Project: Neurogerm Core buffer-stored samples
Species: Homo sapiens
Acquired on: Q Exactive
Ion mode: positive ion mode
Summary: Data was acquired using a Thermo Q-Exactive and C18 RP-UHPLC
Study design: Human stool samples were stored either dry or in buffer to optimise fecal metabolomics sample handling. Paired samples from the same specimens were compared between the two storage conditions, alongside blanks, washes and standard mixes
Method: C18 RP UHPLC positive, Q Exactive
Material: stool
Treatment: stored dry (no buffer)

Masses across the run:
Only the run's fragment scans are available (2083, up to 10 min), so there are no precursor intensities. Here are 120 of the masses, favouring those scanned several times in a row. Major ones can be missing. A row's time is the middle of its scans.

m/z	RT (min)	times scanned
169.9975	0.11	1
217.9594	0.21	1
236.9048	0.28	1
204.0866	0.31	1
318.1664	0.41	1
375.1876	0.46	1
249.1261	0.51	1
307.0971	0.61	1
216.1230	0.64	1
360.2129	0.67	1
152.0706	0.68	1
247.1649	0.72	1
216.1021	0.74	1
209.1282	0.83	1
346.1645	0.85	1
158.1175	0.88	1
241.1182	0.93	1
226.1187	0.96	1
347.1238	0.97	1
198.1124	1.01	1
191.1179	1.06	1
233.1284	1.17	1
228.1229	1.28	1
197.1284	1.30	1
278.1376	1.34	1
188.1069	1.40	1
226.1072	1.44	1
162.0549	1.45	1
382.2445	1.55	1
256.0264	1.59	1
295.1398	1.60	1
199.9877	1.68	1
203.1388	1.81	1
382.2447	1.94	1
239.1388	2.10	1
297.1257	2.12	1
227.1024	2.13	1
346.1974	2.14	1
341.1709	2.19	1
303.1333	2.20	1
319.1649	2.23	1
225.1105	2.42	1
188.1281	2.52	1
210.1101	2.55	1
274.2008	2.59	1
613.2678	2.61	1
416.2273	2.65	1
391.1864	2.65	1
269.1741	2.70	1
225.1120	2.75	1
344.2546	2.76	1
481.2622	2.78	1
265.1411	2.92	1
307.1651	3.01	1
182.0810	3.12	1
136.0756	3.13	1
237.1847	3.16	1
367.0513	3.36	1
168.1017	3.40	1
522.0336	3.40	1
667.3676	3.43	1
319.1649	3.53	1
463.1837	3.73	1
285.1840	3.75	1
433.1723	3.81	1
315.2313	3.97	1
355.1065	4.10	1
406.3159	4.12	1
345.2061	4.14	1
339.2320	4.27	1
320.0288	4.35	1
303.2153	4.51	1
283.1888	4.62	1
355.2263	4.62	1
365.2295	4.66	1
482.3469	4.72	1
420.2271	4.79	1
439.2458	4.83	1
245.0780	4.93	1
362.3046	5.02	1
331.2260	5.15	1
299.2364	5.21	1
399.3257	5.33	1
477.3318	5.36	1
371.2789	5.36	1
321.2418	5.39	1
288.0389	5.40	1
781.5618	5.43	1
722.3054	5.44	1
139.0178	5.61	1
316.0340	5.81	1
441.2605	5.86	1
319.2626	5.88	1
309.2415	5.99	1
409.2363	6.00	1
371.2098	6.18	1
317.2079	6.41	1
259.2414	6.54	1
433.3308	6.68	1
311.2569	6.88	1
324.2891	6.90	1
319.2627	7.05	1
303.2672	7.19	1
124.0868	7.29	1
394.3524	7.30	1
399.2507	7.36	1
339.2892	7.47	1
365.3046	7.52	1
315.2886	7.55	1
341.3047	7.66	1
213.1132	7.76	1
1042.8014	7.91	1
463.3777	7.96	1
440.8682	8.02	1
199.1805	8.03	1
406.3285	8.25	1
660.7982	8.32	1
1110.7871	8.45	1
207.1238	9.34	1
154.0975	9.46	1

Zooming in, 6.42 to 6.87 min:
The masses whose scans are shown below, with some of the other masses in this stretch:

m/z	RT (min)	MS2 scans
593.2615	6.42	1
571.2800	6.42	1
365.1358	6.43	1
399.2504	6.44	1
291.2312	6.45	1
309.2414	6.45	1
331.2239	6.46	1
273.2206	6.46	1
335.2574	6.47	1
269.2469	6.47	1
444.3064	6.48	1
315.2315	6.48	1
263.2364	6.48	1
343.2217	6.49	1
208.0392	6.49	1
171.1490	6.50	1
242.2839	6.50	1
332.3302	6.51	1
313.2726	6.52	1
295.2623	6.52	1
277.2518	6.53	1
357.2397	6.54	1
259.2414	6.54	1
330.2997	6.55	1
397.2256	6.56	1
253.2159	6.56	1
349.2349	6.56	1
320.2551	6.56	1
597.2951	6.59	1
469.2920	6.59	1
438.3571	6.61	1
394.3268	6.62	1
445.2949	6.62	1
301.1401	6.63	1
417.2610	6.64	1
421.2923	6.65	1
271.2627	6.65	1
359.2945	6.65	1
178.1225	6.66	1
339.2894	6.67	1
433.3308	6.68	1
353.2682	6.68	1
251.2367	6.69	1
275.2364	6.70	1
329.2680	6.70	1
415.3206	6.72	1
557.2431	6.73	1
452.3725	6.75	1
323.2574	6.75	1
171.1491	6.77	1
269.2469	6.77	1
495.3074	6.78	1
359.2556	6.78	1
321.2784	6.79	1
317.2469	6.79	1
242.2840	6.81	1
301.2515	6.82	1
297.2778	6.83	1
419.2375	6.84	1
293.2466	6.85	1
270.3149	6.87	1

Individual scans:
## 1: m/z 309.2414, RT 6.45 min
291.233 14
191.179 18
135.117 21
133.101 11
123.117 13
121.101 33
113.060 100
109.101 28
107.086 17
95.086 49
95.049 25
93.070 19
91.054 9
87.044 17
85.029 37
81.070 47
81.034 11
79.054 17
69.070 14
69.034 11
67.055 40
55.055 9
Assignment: The ion is C19H33O3+.
Fragment ions: 55.055 = C4H7+; 67.055 = C5H7+; 69.034 = C4H5O+; 69.070 = C5H9+; 79.054 = C6H7+; 81.034 = C5H5O+; 81.070 = C6H9+; 85.029 = C4H5O2+; 87.044 = C4H7O2+; 91.054 = C7H7+; 93.070 = C7H9+; 95.049 = C6H7O+; 95.086 = C7H11+; 107.086 = C8H11+; 109.101 = C8H13+; 113.060 = C6H9O2+; 121.101 = C9H13+; 123.117 = C9H15+; 133.101 = C10H13+; 135.117 = C10H15+; 191.179 = C14H23+; 291.233 = C19H31O2+ loss of H2O

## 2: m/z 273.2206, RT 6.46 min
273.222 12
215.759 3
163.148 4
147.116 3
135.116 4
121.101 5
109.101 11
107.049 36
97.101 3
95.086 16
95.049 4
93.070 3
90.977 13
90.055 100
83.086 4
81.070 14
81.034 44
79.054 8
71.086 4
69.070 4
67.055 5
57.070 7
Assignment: Best ion formula, uncertain: C19H29O+.
Fragment ions: 57.070 = C4H9+; 67.055 = C5H7+; 79.054 = C6H7+; 81.034 = C5H5O+; 81.070 = C6H9+; 83.086 = C6H11+; 95.086 = C7H11+; 107.049 = C7H7O+; 109.101 = C8H13+; 121.101 = C9H13+; 273.222 = C19H29O+ precursor

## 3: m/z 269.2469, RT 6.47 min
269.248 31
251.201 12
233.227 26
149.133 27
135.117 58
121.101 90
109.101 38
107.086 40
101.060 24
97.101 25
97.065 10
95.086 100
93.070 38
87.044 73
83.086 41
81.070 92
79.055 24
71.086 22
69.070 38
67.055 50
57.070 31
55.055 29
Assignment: The ion is C17H33O2+.
Fragment ions: 55.055 = C4H7+; 57.070 = C4H9+; 67.055 = C5H7+; 69.070 = C5H9+; 71.086 = C5H11+; 79.055 = C6H7+; 81.070 = C6H9+; 83.086 = C6H11+; 87.044 = C4H7O2+; 93.070 = C7H9+; 95.086 = C7H11+; 97.065 = C6H9O+; 97.101 = C7H13+; 101.060 = C5H9O2+; 107.086 = C8H11+; 109.101 = C8H13+; 121.101 = C9H13+; 135.117 = C10H15+; 233.227 = C17H29+ loss of 2 H2O; 269.248 = C17H33O2+ precursor

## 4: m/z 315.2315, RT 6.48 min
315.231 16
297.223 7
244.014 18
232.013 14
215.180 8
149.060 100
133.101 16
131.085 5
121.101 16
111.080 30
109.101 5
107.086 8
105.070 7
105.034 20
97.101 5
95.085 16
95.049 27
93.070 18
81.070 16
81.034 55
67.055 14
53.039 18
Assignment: The ion is C21H31O2+.
Fragment ions: 53.039 = C4H5+; 67.055 = C5H7+; 81.034 = C5H5O+; 81.070 = C6H9+; 93.070 = C7H9+; 95.049 = C6H7O+; 95.085 = C7H11+; 97.101 = C7H13+; 105.034 = C7H5O+; 105.070 = C8H9+; 107.086 = C8H11+; 109.101 = C8H13+; 111.080 = C7H11O+; 121.101 = C9H13+; 131.085 = C10H11+; 133.101 = C10H13+; 149.060 = C9H9O2+; 215.180 = C16H23+; 297.223 = C21H29O+ loss of H2O; 315.231 = C21H31O2+ precursor

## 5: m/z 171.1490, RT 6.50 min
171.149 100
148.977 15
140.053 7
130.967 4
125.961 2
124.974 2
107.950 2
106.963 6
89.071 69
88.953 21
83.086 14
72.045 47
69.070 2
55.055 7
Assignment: The ion is C9H19N2O+.
Ranked candidates for C9H18N2O [M+H]+: 3-Cyclohexyl-1,1-dimethylurea, CN(C)C(=O)NC1CCCCC1, p=0.37; not listed, p=0.63
Fragment ions: 55.055 = C4H7+; 72.045 = C3H6NO+ loss of C6H13N; 83.086 = C6H11+ loss of C3H8N2O; 89.071 = C3H9N2O+ loss of C6H10; 171.149 = C9H19N2O+ precursor

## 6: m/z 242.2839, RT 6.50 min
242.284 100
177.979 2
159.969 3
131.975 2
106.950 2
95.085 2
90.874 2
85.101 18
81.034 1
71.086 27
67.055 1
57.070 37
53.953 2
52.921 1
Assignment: The ion is C16H36N+. Likely class: Organonitrogen compounds.
Fragment ions: 57.070 = C4H9+; 71.086 = C5H11+; 85.101 = C6H13+; 242.284 = C16H36N+ precursor

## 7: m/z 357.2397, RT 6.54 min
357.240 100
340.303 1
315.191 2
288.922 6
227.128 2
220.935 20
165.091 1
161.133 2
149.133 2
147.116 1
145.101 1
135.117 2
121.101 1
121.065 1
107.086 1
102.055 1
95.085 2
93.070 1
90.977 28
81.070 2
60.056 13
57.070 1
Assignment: The ion is C21H34NaO3+. This ion alone may not settle the call.

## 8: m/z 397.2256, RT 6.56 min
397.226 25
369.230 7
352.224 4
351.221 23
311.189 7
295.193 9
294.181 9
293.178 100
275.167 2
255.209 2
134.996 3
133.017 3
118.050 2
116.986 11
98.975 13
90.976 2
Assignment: Neutral losses: CH2O2 to 351.221. Candidate ion formulas, none certain: C19H33N4O3S+, score 0.19. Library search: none.

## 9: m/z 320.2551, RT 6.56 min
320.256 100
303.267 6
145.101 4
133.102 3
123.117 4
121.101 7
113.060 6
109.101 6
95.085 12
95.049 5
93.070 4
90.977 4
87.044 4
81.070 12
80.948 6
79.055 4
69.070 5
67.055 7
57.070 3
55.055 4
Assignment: The ion is C18H35NNaO2+. This ion alone may not settle the call.
Fragment ions: 55.055 = C4H7+; 57.070 = C4H9+; 67.055 = C5H7+; 69.070 = C5H9+; 79.055 = C6H7+; 81.070 = C6H9+; 87.044 = C4H7O2+; 93.070 = C7H9+; 95.049 = C6H7O+; 95.085 = C7H11+; 109.101 = C8H13+; 113.060 = C6H9O2+; 121.101 = C9H13+; 123.117 = C9H15+; 133.102 = C10H13+; 145.101 = C11H13+; 320.256 = C18H35NNaO2+ precursor

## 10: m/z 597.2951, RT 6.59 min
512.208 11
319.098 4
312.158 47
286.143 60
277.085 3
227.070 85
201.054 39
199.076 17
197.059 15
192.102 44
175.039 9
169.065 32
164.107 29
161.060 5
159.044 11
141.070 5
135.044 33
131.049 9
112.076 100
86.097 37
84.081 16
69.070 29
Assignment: Likely formula C36H40N2O6 ([M+H]+, ion C36H41N2O6+). Likely class: Benzodioxoles.
Ranked candidates for C36H40N2O6 [M+H]+: O=C(C1C=CC(C=Cc2ccc3c(c2)OCO3)C(C=Cc2ccc3c(c2)OCO3)C1C(=O)N1CCCCC1)N1CCCCC1, p=0.07; Pipercyclobutanamide B, O=C(C=CC1C(C=CC=Cc2ccc3c(c2)OCO3)C(C(=O)N2CCCCC2)C1c1ccc2c(c1)OCO2)N1CCCCC1, p=0.05; O=C(C=CC1C(C=Cc2ccc3c(c2)OCO3)C(C=Cc2ccc3c(c2)OCO3)C1C(=O)N1CCCCC1)N1CCCCC1, p=0.04; O=C(C=CC1C(C=Cc2ccc3c(c2)OCO3)C(C=CC(=O)N2CCCCC2)C1c1ccc2c(c1)OCO2)N1CCCCC1 (in silico), p=0.04; not listed, p=0.80
Fragment ions: 69.070 = C5H9+; 84.081 = C5H10N+; 86.097 = C5H12N+; 112.076 = C6H10NO+; 131.049 = C9H7O+; 135.044 = C8H7O2+; 141.070 = C11H9+; 159.044 = C10H7O2+; 161.060 = C10H9O2+; 164.107 = C10H14NO+; 169.065 = C12H9O+; 175.039 = C10H7O3+; 192.102 = C11H14NO2+; 197.059 = C13H9O2+; 199.076 = C13H11O2+; 201.054 = C12H9O3+; 227.070 = C14H11O3+; 286.143 = C17H20NO3+; 312.158 = C19H22NO3+; 512.208 = C31H30NO6+ loss of C5H11N

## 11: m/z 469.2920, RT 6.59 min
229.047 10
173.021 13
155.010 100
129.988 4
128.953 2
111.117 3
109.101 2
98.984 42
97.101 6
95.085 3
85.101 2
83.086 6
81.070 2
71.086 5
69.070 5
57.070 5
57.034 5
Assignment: [M+H]+ of LPG O-16:1, C22H45O8P.
Fragment ions: 57.034 = C3H5O+; 57.070 = C4H9+; 69.070 = C5H9+; 71.086 = C5H11+; 83.086 = C6H11+; 97.101 = C7H13+; 98.984 = H4O4P+; 155.010 = C3H8O5P+; 173.021 = C3H10O6P+; 229.047 = C6H14O7P+

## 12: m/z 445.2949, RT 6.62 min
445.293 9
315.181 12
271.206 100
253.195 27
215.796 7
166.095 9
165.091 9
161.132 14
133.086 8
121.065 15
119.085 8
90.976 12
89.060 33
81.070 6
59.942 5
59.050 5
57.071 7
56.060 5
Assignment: Best ion formula, uncertain: C27H41O5+.
Ranked candidates for C27H40O5 [M+H]+: CC12CCC3C(CC=C4CC(OC(=O)CCCCCCC(=O)O)CCC43C)C1CCC2=O, p=0.06; CC1C2C(CC3C4CC=C5CC(O)CCC5(C)C4CCC32C)OC12CCC(C(=O)O)CO2 (in silico), p=0.04; not listed, p=0.90
Fragment ions: 57.071 = C4H9+; 59.050 = C3H7O+; 81.070 = C6H9+; 119.085 = C9H11+; 121.065 = C8H9O+; 161.132 = C12H17+; 165.091 = C10H13O2+; 253.195 = C19H25+; 271.206 = C19H27O+; 445.293 = C27H41O5+ precursor

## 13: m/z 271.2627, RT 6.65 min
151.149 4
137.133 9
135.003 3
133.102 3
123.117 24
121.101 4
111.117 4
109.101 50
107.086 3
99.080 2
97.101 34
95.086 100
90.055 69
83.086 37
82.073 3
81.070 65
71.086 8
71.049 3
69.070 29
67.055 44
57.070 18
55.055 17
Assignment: Likely formula C17H34O2 ([M+H]+, ion C17H35O2+).
Fragment ions: 55.055 = C4H7+; 57.070 = C4H9+; 67.055 = C5H7+; 69.070 = C5H9+; 71.086 = C5H11+; 81.070 = C6H9+; 83.086 = C6H11+; 95.086 = C7H11+; 97.101 = C7H13+; 109.101 = C8H13+; 123.117 = C9H15+; 137.133 = C10H17+

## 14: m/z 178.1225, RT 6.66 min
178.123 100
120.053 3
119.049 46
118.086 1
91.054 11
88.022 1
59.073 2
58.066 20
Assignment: The ion is C11H16NO+. Likely class: Benzene and substituted derivatives.
Ranked candidates for C11H16NO [M]+: (3-formylphenyl)methyl-trimethylazanium, C[N+](C)(C)Cc1cccc(C=O)c1, p=0.34; (2-formylphenyl)methyl-trimethylazanium, C[N+](C)(C)Cc1ccccc1C=O, p=0.27; trimethyl(phenacyl)azanium, C[N+](C)(C)CC(=O)c1ccccc1, p=0.16; (4-formylphenyl)methyl-trimethylazanium, C[N+](C)(C)Cc1ccc(C=O)cc1, p=0.04; not listed, p=0.19
Fragment ions: 58.066 = C3H8N+; 91.054 = C7H7+ loss of C4H9NO; 119.049 = C8H7O+ loss of C3H9N; 178.123 = C11H16NO+ precursor

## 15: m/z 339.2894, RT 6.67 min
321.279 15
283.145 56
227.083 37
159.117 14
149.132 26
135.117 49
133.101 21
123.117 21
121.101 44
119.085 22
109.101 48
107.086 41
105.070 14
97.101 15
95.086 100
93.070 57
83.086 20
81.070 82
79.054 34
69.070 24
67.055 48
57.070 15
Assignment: The ion is C21H39O3+. Likely class: Glycerolipids. Possibly formed in the source.
Fragment ions: 57.070 = C4H9+; 67.055 = C5H7+; 69.070 = C5H9+; 79.054 = C6H7+; 81.070 = C6H9+; 83.086 = C6H11+; 93.070 = C7H9+; 95.086 = C7H11+; 97.101 = C7H13+; 105.070 = C8H9+; 107.086 = C8H11+; 109.101 = C8H13+; 119.085 = C9H11+; 121.101 = C9H13+; 123.117 = C9H15+; 133.101 = C10H13+; 135.117 = C10H15+; 149.132 = C11H17+; 159.117 = C12H15+; 321.279 = C21H37O2+ loss of H2O

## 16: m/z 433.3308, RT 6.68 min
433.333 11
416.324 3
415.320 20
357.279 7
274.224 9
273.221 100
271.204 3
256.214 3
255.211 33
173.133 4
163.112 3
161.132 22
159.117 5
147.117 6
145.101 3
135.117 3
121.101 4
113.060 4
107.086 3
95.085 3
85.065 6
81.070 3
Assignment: The ion is C27H45O4+.
Fragment ions: 85.065 = C5H9O+; 147.117 = C11H15+; 159.117 = C12H15+; 161.132 = C12H17+; 255.211 = C19H27+; 273.221 = C19H29O+; 357.279 = C24H37O2+ loss of C3H8O2; 415.320 = C27H43O3+ loss of H2O; 433.333 = C27H45O4+ precursor

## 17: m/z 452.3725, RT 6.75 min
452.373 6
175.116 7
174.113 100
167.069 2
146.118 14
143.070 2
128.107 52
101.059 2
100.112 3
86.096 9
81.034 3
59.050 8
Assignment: The ion is C27H50NO4+. Likely class: Steroids and steroid derivatives. A better scan would help confirm this.
Fragment ions: 59.050 = C3H7O+; 174.113 = C8H16NO3+; 452.373 = C27H50NO4+ precursor

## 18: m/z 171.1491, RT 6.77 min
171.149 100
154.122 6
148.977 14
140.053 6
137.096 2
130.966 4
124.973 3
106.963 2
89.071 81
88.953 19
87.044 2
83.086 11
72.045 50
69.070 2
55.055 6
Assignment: The ion is C9H19N2O+.
Ranked candidates for C9H18N2O [M+H]+: 3-Cyclohexyl-1,1-dimethylurea, CN(C)C(=O)NC1CCCCC1, p=0.37; not listed, p=0.63
Fragment ions: 55.055 = C4H7+; 72.045 = C3H6NO+ loss of C6H13N; 83.086 = C6H11+ loss of C3H8N2O; 89.071 = C3H9N2O+ loss of C6H10; 154.122 = C9H16NO+ loss of NH3; 171.149 = C9H19N2O+ precursor

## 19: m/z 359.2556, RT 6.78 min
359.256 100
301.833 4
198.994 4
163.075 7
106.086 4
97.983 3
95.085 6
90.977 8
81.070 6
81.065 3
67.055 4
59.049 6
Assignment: Best ion formula, uncertain: C21H36NaO3+. This ion alone may not settle the call.
Fragment ions: 59.049 = C3H7O+; 67.055 = C5H7+; 81.070 = C6H9+; 95.085 = C7H11+; 163.075 = C10H11O2+; 359.256 = C21H36NaO3+ precursor

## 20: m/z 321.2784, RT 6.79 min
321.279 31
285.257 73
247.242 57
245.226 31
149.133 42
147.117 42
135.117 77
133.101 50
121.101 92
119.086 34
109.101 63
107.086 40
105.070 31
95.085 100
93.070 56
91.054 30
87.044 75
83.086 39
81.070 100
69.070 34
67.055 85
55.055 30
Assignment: The ion is C21H37O2+.
Fragment ions: 55.055 = C4H7+; 67.055 = C5H7+; 69.070 = C5H9+; 81.070 = C6H9+; 83.086 = C6H11+; 87.044 = C4H7O2+; 91.054 = C7H7+; 93.070 = C7H9+; 95.085 = C7H11+; 105.070 = C8H9+; 107.086 = C8H11+; 109.101 = C8H13+; 119.086 = C9H11+; 121.101 = C9H13+; 133.101 = C10H13+; 135.117 = C10H15+; 147.117 = C11H15+; 149.133 = C11H17+; 245.226 = C18H29+ loss of C3H8O2; 247.242 = C18H31+ loss of C3H6O2; 285.257 = C21H33+ loss of 2 H2O; 321.279 = C21H37O2+ precursor

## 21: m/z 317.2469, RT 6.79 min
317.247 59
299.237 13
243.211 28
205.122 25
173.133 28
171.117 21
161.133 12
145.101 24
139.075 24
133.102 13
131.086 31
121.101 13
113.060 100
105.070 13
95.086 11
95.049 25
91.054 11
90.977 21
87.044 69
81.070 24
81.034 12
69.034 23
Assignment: Likely formula C21H32O2 ([M+H]+, ion C21H33O2+).
Fragment ions: 69.034 = C4H5O+; 81.034 = C5H5O+; 81.070 = C6H9+; 87.044 = C4H7O2+; 91.054 = C7H7+; 95.049 = C6H7O+; 95.086 = C7H11+; 105.070 = C8H9+; 113.060 = C6H9O2+; 121.101 = C9H13+; 131.086 = C10H11+; 133.102 = C10H13+; 139.075 = C8H11O2+; 145.101 = C11H13+; 161.133 = C12H17+; 171.117 = C13H15+; 173.133 = C13H17+; 205.122 = C13H17O2+; 243.211 = C18H27+ loss of C3H6O2; 299.237 = C21H31O+ loss of H2O; 317.247 = C21H33O2+ precursor

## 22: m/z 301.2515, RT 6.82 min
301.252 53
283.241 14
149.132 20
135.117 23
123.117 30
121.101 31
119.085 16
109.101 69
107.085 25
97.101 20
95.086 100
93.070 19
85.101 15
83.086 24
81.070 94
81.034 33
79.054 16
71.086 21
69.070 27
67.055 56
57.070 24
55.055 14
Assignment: The ion is C21H33O+.
Fragment ions: 55.055 = C4H7+; 57.070 = C4H9+; 67.055 = C5H7+; 69.070 = C5H9+; 71.086 = C5H11+; 79.054 = C6H7+; 81.034 = C5H5O+; 81.070 = C6H9+; 83.086 = C6H11+; 85.101 = C6H13+; 93.070 = C7H9+; 95.086 = C7H11+; 97.101 = C7H13+; 107.085 = C8H11+; 109.101 = C8H13+; 119.085 = C9H11+; 121.101 = C9H13+; 123.117 = C9H15+; 135.117 = C10H15+; 149.132 = C11H17+; 301.252 = C21H33O+ precursor

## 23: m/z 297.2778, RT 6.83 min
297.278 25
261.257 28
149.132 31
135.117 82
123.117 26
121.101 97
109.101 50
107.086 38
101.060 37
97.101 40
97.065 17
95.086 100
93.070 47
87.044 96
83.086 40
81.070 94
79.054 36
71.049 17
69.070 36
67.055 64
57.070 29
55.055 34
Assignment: Likely formula C19H36O2 ([M+H]+, ion C19H37O2+).
Fragment ions: 55.055 = C4H7+; 57.070 = C4H9+; 67.055 = C5H7+; 69.070 = C5H9+; 71.049 = C4H7O+; 79.054 = C6H7+; 81.070 = C6H9+; 83.086 = C6H11+; 87.044 = C4H7O2+; 93.070 = C7H9+; 95.086 = C7H11+; 97.065 = C6H9O+; 97.101 = C7H13+; 101.060 = C5H9O2+; 107.086 = C8H11+; 109.101 = C8H13+; 121.101 = C9H13+; 123.117 = C9H15+; 135.117 = C10H15+; 149.132 = C11H17+; 261.257 = C19H33+ loss of 2 H2O; 297.278 = C19H37O2+ precursor

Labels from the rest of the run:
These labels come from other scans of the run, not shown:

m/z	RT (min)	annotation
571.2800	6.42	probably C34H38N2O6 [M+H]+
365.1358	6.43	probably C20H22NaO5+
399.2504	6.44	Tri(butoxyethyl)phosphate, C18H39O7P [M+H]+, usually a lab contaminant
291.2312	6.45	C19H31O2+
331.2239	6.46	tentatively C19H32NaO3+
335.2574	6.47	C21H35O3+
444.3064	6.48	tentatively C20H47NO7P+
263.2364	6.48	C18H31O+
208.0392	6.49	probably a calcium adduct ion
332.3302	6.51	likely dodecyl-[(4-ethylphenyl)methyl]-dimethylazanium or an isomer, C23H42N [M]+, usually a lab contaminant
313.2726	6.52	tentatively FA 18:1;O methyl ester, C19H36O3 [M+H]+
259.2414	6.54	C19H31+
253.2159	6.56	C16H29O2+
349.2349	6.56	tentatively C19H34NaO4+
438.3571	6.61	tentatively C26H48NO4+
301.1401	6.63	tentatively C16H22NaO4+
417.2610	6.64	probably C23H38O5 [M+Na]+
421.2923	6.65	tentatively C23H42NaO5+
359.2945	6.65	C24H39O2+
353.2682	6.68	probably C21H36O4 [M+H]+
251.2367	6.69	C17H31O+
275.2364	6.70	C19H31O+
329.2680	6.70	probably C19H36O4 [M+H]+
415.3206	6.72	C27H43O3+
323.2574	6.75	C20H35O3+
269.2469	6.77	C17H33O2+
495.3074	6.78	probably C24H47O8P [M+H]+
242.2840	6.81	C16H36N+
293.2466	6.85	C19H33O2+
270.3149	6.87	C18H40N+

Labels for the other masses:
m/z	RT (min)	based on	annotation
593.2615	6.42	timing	probably [M+Na]+ of the molecule that gives 571.2800 (C34H38N2O6)
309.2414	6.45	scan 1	C19H33O3+
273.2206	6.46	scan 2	tentatively C19H29O+
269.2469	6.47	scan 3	C17H33O2+
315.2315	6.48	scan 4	C21H31O2+
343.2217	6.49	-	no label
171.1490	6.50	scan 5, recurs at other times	C9H19N2O+ (perhaps background, or a peak's tail)
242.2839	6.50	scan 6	C16H36N+
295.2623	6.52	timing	probably [M+H-H2O]+ of the molecule that gives 313.2726 (tentatively FA 18:1;O methyl ester)
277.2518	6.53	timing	probably [M+H-2H2O]+ of the molecule that gives 313.2726 (tentatively FA 18:1;O methyl ester)
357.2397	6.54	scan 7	probably C21H34NaO3+
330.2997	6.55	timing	probably [M+NH4]+ of the molecule that gives 313.2726 (tentatively FA 18:1;O methyl ester)
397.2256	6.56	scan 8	no label
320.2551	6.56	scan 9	probably C18H35NNaO2+
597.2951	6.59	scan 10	probably C36H40N2O6 [M+H]+
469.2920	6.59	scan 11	LPG O-16:1, C22H45O8P [M+H]+
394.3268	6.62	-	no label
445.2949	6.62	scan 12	tentatively C27H41O5+
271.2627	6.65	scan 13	probably C17H34O2 [M+H]+
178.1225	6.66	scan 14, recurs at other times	C11H16NO+ (perhaps background, or a peak's tail)
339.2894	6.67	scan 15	C21H39O3+
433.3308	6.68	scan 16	C27H45O4+
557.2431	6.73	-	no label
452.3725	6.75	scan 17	probably C27H50NO4+
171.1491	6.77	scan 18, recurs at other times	C9H19N2O+ (perhaps background, or a peak's tail)
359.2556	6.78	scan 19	tentatively C21H36NaO3+
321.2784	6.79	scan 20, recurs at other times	C21H37O2+ (perhaps background, or a peak's tail)
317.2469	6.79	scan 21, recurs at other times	probably C21H32O2 [M+H]+ (perhaps background, or a peak's tail)
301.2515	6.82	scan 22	C21H33O+
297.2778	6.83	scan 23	probably C19H36O2 [M+H]+
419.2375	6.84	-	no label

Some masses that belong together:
- At 6.42 min, 2 masses probably come from one molecule, C34H38N2O6: 571.2800 [M+H]+ and 593.2615 [M+Na]+.
- At 6.52 min, 4 masses probably come from one molecule, tentatively FA 18:1;O methyl ester (C19H36O3): 313.2726 [M+H]+, 330.2997 [M+NH4]+, 295.2623 [M+H-H2O]+ and 277.2518 [M+H-2H2O]+.